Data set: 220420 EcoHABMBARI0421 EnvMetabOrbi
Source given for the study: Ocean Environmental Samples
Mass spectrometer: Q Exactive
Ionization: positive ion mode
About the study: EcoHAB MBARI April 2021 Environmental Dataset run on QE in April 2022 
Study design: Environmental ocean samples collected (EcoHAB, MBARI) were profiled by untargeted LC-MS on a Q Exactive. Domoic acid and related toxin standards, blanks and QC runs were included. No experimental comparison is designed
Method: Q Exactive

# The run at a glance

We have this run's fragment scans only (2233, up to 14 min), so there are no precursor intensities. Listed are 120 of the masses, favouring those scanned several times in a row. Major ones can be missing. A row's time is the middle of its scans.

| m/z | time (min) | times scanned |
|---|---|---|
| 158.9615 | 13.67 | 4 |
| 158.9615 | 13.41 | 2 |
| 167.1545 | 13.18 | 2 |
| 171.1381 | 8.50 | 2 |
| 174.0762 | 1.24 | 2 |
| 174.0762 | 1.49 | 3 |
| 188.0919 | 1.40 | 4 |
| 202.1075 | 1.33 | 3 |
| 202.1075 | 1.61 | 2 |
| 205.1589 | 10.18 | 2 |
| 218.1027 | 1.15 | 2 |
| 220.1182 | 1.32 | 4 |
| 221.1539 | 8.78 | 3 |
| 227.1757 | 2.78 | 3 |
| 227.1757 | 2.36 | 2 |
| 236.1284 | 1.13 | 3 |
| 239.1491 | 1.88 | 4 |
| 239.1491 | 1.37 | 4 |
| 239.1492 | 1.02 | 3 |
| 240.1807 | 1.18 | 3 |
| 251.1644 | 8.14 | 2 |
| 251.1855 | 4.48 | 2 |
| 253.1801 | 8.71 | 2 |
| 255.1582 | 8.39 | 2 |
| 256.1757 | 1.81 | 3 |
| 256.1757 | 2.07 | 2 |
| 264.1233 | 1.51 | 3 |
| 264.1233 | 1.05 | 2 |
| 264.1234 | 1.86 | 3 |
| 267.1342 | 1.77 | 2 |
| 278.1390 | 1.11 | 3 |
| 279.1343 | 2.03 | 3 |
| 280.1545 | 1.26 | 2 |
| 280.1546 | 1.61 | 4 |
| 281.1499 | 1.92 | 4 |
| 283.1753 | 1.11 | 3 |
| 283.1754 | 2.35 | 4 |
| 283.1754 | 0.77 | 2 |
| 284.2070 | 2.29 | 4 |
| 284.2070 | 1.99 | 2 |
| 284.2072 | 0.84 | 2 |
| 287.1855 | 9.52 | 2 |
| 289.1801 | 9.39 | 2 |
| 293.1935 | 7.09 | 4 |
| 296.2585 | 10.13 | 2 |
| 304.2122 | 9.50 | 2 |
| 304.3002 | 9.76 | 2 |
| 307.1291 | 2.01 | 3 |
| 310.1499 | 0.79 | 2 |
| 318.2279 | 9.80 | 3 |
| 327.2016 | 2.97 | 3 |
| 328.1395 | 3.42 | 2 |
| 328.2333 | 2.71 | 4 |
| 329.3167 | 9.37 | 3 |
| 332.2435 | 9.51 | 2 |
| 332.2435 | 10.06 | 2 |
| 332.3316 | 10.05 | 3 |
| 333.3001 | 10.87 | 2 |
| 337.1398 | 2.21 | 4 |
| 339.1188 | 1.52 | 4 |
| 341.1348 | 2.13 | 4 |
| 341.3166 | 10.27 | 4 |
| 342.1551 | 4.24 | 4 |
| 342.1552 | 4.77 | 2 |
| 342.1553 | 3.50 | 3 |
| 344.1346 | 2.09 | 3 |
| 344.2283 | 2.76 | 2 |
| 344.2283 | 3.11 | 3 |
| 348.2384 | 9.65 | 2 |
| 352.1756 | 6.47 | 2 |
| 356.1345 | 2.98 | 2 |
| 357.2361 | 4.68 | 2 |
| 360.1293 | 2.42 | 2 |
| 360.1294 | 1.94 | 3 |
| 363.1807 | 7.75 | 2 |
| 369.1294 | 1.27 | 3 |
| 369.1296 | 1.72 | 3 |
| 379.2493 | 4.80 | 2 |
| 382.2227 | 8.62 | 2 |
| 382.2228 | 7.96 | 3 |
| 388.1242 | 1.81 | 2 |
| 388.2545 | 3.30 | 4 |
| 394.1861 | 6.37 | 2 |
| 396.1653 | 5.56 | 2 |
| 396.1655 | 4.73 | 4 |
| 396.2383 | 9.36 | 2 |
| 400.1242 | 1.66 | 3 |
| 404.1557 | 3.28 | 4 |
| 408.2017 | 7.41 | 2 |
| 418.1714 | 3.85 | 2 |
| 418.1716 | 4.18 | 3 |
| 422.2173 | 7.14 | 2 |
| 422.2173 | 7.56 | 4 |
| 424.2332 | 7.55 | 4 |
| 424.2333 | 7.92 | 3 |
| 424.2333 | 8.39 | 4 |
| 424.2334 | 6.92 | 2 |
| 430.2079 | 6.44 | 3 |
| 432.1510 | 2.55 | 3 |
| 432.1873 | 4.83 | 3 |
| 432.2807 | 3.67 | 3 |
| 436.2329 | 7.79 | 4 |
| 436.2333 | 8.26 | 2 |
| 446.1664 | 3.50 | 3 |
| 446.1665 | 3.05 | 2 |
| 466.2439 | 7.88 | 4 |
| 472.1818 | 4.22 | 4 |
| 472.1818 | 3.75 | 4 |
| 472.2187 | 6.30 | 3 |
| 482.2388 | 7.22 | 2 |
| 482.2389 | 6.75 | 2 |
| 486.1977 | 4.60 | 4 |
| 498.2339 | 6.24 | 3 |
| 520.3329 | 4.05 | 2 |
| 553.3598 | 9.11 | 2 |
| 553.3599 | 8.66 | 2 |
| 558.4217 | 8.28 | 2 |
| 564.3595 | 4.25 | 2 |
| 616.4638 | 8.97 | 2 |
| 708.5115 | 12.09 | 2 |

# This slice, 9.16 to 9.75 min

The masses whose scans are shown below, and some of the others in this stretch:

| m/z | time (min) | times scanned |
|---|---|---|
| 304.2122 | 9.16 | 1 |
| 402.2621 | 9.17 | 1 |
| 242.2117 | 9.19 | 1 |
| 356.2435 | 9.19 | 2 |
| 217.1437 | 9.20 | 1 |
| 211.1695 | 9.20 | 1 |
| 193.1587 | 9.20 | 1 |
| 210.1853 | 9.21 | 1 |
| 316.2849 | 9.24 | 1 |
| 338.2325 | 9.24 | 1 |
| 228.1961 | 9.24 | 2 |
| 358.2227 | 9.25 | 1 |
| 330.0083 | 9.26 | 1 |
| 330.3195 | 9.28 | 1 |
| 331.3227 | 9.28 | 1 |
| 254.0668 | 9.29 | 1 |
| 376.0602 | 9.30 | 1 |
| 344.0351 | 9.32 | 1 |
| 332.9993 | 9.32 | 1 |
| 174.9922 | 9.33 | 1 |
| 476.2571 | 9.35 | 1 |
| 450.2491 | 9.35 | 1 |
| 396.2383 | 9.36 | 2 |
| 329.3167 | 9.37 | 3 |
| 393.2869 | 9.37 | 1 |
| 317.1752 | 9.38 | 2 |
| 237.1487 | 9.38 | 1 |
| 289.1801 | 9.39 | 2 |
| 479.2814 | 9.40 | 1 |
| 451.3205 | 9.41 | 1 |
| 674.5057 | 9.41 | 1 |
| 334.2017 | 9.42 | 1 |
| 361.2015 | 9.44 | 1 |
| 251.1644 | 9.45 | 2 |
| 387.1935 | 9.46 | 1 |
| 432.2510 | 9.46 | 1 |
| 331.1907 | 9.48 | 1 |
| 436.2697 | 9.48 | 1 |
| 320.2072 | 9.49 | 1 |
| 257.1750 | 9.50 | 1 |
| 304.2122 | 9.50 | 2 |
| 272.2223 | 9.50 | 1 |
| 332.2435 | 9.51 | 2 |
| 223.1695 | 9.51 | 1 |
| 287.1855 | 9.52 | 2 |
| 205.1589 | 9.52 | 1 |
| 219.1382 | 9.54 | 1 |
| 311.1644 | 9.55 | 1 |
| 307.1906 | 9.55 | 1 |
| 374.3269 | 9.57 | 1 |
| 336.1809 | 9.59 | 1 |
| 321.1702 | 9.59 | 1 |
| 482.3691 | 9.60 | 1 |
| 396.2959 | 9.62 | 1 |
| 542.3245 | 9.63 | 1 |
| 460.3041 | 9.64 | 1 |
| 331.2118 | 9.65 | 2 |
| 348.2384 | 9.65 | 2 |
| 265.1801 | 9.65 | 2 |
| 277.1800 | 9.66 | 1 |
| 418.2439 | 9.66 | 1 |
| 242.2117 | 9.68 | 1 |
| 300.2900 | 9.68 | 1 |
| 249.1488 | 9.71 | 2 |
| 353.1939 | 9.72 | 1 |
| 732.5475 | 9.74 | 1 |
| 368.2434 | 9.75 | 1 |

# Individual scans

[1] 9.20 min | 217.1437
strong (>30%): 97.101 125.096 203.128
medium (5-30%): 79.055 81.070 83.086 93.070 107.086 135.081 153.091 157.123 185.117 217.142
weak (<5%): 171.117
[M+H]+ of C11H20O4, probably Dimethyl azelate, COC(=O)CCCCCCCC(=O)OC. Likely class: Fatty Acyls.
Ranked candidates for C11H20O4 [M+H]+:
Dimethyl azelate, COC(=O)CCCCCCCC(=O)OC: 0.71
10-Methoxy-10-oxodecanoic acid, COC(=O)CCCCCCCCC(=O)O: 0.04
other: 0.25
Peaks:
79.055: C6H7+
81.070: C6H9+
83.086: C6H11+
93.070: C7H9+
97.101: C7H13+
107.086: C8H11+
125.096: C8H13O+ (C3H8O3 lost)
135.081: C9H11O+
153.091: C9H13O2+
157.123: C9H17O2+ (C2H4O2 lost)
185.117: C10H17O3+ (CH4O lost)
203.128: C10H19O4+ (CH2 lost)
217.142: C11H21O4+ precursor

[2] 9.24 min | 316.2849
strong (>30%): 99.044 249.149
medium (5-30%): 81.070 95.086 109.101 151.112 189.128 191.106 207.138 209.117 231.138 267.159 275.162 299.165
Tentative composition C18H38NO3+.

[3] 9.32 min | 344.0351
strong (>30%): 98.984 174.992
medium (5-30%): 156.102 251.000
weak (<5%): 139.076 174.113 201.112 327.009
Likely formula C9H18Cl3O4P ([M+NH4]+, ion C9H22Cl3NO4P+). Likely class: Organic phosphoric acids and derivatives.
Peaks:
327.009: C9H19Cl3O4P+ (NH3 lost)

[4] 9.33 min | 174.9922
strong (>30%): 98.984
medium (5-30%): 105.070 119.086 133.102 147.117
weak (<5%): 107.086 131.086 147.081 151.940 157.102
Unassigned.

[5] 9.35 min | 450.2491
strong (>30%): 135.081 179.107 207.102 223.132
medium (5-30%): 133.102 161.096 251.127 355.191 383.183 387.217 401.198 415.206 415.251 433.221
Likely formula C24H32O7 ([M+NH4]+, ion C24H36NO7+).
Peaks:
133.102: C10H13+
135.081: C9H11O+
161.096: C11H13O+
179.107: C11H15O2+
207.102: C12H15O3+
355.191: C22H27O4+
387.217: C23H31O5+ (CH5NO2 lost)

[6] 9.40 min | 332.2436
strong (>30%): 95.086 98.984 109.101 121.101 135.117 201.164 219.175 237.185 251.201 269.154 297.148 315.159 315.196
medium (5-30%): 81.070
Fragments with one fitting formula: 121.101 C9H13+, 109.101 C8H13+, 95.086 C7H11+, 81.070 C6H9+.

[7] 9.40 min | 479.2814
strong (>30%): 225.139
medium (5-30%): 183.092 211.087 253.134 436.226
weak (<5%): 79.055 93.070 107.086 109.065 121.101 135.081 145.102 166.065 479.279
Likely formula C31H34N4O ([M+H]+, ion C31H35N4O+). Likely class: Benzene and substituted derivatives.
Peaks:
183.092: C12H11N2+
211.087: C13H11N2O+
225.139: C15H17N2+
253.134: C16H17N2O+
479.279: C31H35N4O+ precursor

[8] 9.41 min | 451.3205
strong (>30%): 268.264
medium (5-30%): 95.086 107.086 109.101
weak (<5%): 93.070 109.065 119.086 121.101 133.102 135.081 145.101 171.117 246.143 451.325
Fragments with one fitting formula: 109.101 C8H13+, 107.086 C8H11+, 95.086 C7H11+.

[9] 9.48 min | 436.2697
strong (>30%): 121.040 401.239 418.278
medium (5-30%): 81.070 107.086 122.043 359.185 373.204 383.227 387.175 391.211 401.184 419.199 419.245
Tentative composition C24H38NO6+.

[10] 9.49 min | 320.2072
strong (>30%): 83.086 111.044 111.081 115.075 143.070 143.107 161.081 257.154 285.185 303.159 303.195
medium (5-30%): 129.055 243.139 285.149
Likely formula C15H26O6 ([M+NH4]+, ion C15H30NO6+).
Peaks:
83.086: C6H11+
111.044: C6H7O2+
111.081: C7H11O+
115.075: C6H11O2+
129.055: C6H9O3+
143.070: C7H11O3+
143.107: C8H15O2+
161.081: C7H13O4+

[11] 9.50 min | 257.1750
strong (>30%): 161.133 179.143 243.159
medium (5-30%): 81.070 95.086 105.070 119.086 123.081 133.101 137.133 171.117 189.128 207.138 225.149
Ion formula C14H25O4+; adduct and structure open.
Peaks:
81.070: C6H9+
95.086: C7H11+
105.070: C8H9+
119.086: C9H11+
123.081: C8H11O+
133.101: C10H13+
137.133: C10H17+
161.133: C12H17+
171.117: C13H15+
179.143: C12H19O+ (C2H6O3 lost)
189.128: C13H17O+
207.138: C13H19O2+
225.149: C13H21O3+ (CH4O lost)
243.159: C13H23O4+ (CH2 lost)

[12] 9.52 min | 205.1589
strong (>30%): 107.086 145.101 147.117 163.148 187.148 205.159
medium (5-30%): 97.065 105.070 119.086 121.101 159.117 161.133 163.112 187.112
Ion formula C14H21O+; adduct and structure open.
Peaks:
97.065: C6H9O+
105.070: C8H9+
107.086: C8H11+ (C6H10O lost)
119.086: C9H11+ (C5H10O lost)
121.101: C9H13+ (C5H8O lost)
145.101: C11H13+ (C3H8O lost)
147.117: C11H15+ (C3H6O lost)
159.117: C12H15+ (C2H6O lost)
161.133: C12H17+ (C2H4O lost)
163.112: C11H15O+ (C3H6 lost)
163.148: C12H19+ (C2H2O lost)
187.148: C14H19+ (H2O lost)
205.159: C14H21O+ precursor

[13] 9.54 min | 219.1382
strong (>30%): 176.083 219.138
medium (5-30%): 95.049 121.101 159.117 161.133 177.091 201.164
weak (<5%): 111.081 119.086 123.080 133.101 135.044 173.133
Ion formula C14H19O2+; adduct and structure open.
Peaks:
95.049: C6H7O+
111.081: C7H11O+
119.086: C9H11+
121.101: C9H13+ (C5H6O2 lost)
123.080: C8H11O+ (C6H8O lost)
133.101: C10H13+ (C4H6O2 lost)
135.044: C8H7O2+ (C6H12 lost)
159.117: C12H15+ (C2H4O2 lost)
161.133: C12H17+ (C2H2O2 lost)
173.133: C13H17+ (CH2O2 lost)
176.083: C11H12O2+•
177.091: C11H13O2+ (C3H6 lost)
219.138: C14H19O2+ precursor

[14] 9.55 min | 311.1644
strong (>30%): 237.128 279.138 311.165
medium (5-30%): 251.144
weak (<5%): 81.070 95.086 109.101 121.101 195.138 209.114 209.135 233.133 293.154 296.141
Ion formula C20H23O3+; adduct and structure open.
Peaks:
95.086: C7H11+
195.138: C12H19O2+
237.128: C17H17O+ (C3H6O2 lost)
251.144: C18H19O+ (C2H4O2 lost)
279.138: C19H19O2+ (CH4O lost)
293.154: C20H21O2+ (H2O lost)
311.165: C20H23O3+ precursor

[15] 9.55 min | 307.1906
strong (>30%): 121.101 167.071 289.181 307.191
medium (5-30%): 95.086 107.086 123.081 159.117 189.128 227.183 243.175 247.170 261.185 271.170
Ion formula C18H27O4+; adduct and structure open.
Peaks:
95.086: C7H11+
107.086: C8H11+
121.101: C9H13+
123.081: C8H11O+
159.117: C12H15+
167.071: C9H11O3+
189.128: C13H17O+
243.175: C17H23O+ (CH2O2 + H2O lost)
247.170: C16H23O2+ (C2H4O2 lost)
261.185: C17H25O2+ (CH2O2 lost)
271.170: C18H23O2+ (2 H2O lost)
289.181: C18H25O3+ (H2O lost)
307.191: C18H27O4+ precursor

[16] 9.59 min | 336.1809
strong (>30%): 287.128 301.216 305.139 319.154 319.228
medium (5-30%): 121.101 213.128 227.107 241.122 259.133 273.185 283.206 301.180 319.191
Likely formula C18H22O5 ([M+NH4]+, ion C18H26NO5+).
Peaks:
121.101: C9H13+
213.128: C15H17O+
227.107: C15H15O2+
241.122: C16H17O2+
259.133: C16H19O3+ (C2H7NO2 lost)
287.128: C17H19O4+
305.139: C17H21O5+ (CH5N lost)
319.154: C18H23O5+ (NH3 lost)

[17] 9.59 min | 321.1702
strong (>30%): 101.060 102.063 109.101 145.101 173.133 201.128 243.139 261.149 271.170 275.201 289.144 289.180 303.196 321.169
Tentative composition C18H25O5+.
Peaks:
101.060: C5H9O2+
109.101: C8H13+
145.101: C11H13+
173.133: C13H17+
201.128: C14H17O+
243.139: C16H19O2+ (C2H6O3 lost)
261.149: C16H21O3+ (C2H4O2 lost)
289.144: C17H21O4+ (CH4O lost)
321.169: C18H25O5+ precursor

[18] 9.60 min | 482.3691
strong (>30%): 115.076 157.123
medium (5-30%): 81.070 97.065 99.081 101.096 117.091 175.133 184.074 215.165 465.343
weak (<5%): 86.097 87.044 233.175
Likely formula C24H48O8 ([M+NH4]+, ion C24H52NO8+).
Ranked candidates for C24H48O8 [M+NH4]+:
C=CCOCC(C)OCC(C)OCC(C)OCC(C)OCC(C)OCC(C)OCC(C)O (in silico): 0.16
1,5,9,13,17,21,25,29-octaoxacyclodotriacontane, C1COCCCOCCCOCCCOCCCOCCCOCCCOCCCOC1: 0.05
CCC(C)(C)C(=O)OCCCOCCCOCCCOCCCOCCCOCCCO: 0.05
other: 0.74
Peaks:
81.070: C6H9+
97.065: C6H9O+
99.081: C6H11O+
101.096: C6H13O+
115.076: C6H11O2+
117.091: C6H13O2+
157.123: C9H17O2+
175.133: C9H19O3+
215.165: C12H23O3+
233.175: C12H25O4+
465.343: C24H49O8+ (NH3 lost)

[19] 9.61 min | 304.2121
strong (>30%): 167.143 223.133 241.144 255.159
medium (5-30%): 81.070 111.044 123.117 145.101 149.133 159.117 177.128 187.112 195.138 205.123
Ion formula C15H30NO5+; adduct and structure open.
Peaks:
81.070: C6H9+
111.044: C6H7O2+
123.117: C9H15+
145.101: C11H13+
149.133: C11H17+
159.117: C12H15+
167.143: C11H19O+
177.128: C12H17O+
187.112: C13H15O+
195.138: C12H19O2+
205.123: C13H17O2+
223.133: C13H19O3+
241.144: C13H21O4+
255.159: C14H23O4+

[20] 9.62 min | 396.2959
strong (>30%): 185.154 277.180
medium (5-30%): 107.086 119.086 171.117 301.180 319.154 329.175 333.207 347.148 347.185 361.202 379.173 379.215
Fragments with one fitting formula: 171.117 C13H15+, 119.086 C9H11+, 107.086 C8H11+.

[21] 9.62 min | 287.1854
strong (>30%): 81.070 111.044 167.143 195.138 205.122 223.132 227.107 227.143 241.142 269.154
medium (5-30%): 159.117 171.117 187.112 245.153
Likely formula C15H26O5 ([M+H]+, ion C15H27O5+).
Peaks:
81.070: C6H9+
111.044: C6H7O2+
159.117: C12H15+
167.143: C11H19O+
171.117: C13H15+
187.112: C13H15O+
195.138: C12H19O2+ (C3H8O3 lost)
205.122: C13H17O2+

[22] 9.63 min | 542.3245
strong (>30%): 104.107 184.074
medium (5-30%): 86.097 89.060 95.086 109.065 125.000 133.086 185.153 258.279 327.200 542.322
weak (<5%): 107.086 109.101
lysophosphatidylcholine; LPC 20:5; C28H48NO7P; [M+H]+. The chain is known only by its carbons and double bonds.
Peaks:
86.097: C5H12N+
95.086: C7H11+
104.107: C5H14NO+
107.086: C8H11+
109.065: C7H9O+
109.101: C8H13+
125.000: C2H6O4P+
184.074: C5H15NO4P+
185.153: C11H21O2+
258.279: C16H36NO+
542.322: C28H49NO7P+ precursor

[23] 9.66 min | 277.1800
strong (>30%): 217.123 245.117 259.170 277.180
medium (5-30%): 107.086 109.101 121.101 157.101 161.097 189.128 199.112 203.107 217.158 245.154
Ion formula C17H25O3+; adduct and structure open.
Peaks:
107.086: C8H11+
109.101: C8H13+
121.101: C9H13+
157.101: C12H13+
161.097: C11H13O+
189.128: C13H17O+ (C4H8O2 lost)
199.112: C14H15O+
203.107: C13H15O2+ (C4H10O lost)
217.123: C14H17O2+ (C3H8O lost)
245.154: C16H21O2+ (CH4O lost)
259.170: C17H23O2+ (H2O lost)
277.180: C17H25O3+ precursor

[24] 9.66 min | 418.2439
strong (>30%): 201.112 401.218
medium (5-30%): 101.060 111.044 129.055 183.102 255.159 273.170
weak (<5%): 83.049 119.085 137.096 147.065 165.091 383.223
Ion formula C20H36NO8+; adduct and structure open.
Peaks:
83.049: C5H7O+
101.060: C5H9O2+
111.044: C6H7O2+
129.055: C6H9O3+
147.065: C6H11O4+
183.102: C10H15O3+
201.112: C10H17O4+
255.159: C14H23O4+
273.170: C14H25O5+
401.218: C20H33O8+ (NH3 lost)

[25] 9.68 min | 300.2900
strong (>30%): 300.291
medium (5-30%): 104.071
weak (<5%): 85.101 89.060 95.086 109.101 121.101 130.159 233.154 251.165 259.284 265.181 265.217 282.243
Ion formula C18H38NO2+; adduct and structure open.
Peaks:
85.101: C6H13+
95.086: C7H11+
104.071: C4H10NO2+
109.101: C8H13+
121.101: C9H13+
130.159: C8H20N+
300.291: C18H38NO2+ precursor

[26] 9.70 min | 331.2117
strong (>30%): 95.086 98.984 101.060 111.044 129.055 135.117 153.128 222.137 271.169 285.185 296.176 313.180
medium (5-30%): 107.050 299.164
Likely formula C17H30O6 ([M+H]+, ion C17H31O6+). Likely class: Fatty Acyls.
Peaks:
95.086: C7H11+
101.060: C5H9O2+
107.050: C7H7O+
111.044: C6H7O2+
129.055: C6H9O3+
135.117: C10H15+
153.128: C10H17O+

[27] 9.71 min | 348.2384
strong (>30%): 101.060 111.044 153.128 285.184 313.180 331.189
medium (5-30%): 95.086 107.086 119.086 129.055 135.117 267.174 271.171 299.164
Elutes with scan 26, and the two masses fit one molecule, C17H30O6, as [M+H]+ there and [M+NH4]+ here. So this ion is probably C17H34NO6+.
Peaks:
95.086: C7H11+
101.060: C5H9O2+
107.086: C8H11+
111.044: C6H7O2+
119.086: C9H11+
129.055: C6H9O3+
135.117: C10H15+
153.128: C10H17O+

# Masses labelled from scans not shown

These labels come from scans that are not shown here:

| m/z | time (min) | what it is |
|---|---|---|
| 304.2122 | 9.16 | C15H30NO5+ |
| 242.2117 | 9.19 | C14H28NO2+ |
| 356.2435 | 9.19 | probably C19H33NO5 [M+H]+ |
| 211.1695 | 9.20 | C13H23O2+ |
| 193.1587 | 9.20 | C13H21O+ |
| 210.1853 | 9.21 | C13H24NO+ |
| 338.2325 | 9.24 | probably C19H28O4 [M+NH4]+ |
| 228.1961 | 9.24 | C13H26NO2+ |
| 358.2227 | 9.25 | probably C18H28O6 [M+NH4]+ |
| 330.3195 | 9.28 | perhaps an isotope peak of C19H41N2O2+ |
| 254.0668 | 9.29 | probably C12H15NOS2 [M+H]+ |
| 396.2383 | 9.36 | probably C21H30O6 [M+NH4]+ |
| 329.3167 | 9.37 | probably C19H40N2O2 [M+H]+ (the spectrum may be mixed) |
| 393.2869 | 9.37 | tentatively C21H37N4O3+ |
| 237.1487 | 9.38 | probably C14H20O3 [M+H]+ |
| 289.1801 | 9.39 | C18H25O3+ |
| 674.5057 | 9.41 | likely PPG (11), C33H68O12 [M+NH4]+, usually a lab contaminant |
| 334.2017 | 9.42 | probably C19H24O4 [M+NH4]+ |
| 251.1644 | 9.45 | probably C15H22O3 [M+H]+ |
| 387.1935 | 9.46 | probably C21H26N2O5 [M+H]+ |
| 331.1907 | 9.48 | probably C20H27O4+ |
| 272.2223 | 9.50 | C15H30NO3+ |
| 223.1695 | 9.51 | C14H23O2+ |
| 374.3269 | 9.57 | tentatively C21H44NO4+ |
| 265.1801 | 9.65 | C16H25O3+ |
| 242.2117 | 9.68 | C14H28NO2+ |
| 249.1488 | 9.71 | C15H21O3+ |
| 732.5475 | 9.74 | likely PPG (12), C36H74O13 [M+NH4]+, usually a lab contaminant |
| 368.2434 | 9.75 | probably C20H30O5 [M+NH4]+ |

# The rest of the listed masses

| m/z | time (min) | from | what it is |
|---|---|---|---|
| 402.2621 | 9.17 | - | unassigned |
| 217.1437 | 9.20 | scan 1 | likely Dimethyl azelate, C11H20O4 [M+H]+ |
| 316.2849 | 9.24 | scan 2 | tentatively C18H38NO3+ |
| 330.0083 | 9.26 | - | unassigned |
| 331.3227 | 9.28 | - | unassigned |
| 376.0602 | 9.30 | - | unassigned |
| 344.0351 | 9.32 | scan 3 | probably C9H18Cl3O4P [M+NH4]+ |
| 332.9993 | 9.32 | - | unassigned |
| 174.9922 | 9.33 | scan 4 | unassigned |
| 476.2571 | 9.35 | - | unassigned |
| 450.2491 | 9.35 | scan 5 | probably C24H32O7 [M+NH4]+ |
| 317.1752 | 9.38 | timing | probably [M+H]+ of the molecule that gives 334.2017 (C19H24O4) |
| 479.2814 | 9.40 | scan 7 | probably C31H34N4O [M+H]+ |
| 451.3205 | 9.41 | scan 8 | unassigned |
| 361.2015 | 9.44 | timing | probably [M+H-H2O]+ of the molecule that gives 396.2383 (C21H30O6) |
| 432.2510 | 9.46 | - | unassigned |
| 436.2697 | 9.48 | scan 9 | tentatively C24H38NO6+ |
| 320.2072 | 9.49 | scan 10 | probably C15H26O6 [M+NH4]+ |
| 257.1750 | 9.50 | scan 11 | C14H25O4+ |
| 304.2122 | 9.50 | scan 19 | C15H30NO5+ |
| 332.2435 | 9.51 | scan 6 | unassigned |
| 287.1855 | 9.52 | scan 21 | probably C15H26O5 [M+H]+ |
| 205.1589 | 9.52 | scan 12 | C14H21O+ |
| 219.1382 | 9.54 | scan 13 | C14H19O2+ |
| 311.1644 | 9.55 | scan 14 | C20H23O3+ |
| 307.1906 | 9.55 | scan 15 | C18H27O4+ |
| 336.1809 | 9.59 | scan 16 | probably C18H22O5 [M+NH4]+ |
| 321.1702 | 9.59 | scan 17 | tentatively C18H25O5+ |
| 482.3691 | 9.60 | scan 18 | probably C24H48O8 [M+NH4]+ |
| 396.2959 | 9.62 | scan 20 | unassigned |
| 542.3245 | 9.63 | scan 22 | LPC 20:5, C28H48NO7P [M+H]+ |
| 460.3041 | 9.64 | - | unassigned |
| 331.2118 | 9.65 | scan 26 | probably C17H30O6 [M+H]+ |
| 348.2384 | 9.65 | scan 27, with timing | probably [M+NH4]+ of the molecule that gives 331.2118 (C17H30O6) |
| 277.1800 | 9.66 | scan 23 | C17H25O3+ |
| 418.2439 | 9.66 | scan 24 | C20H36NO8+ |
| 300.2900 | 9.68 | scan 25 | C18H38NO2+ |
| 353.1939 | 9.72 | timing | probably [M+Na]+ of the molecule that gives 331.2118 (C17H30O6) |

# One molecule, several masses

- At 9.36 min, 2 masses probably come from one molecule, C21H30O6: 396.2383 [M+NH4]+ and 361.2015 [M+H-H2O]+.
- At 9.42 min, 2 masses probably come from one molecule, C19H24O4: 334.2017 [M+NH4]+ and 317.1752 [M+H]+.
- At 9.65 min, 3 masses probably come from one molecule, C17H30O6: 331.2118 [M+H]+, 353.1939 [M+Na]+ and 348.2384 [M+NH4]+.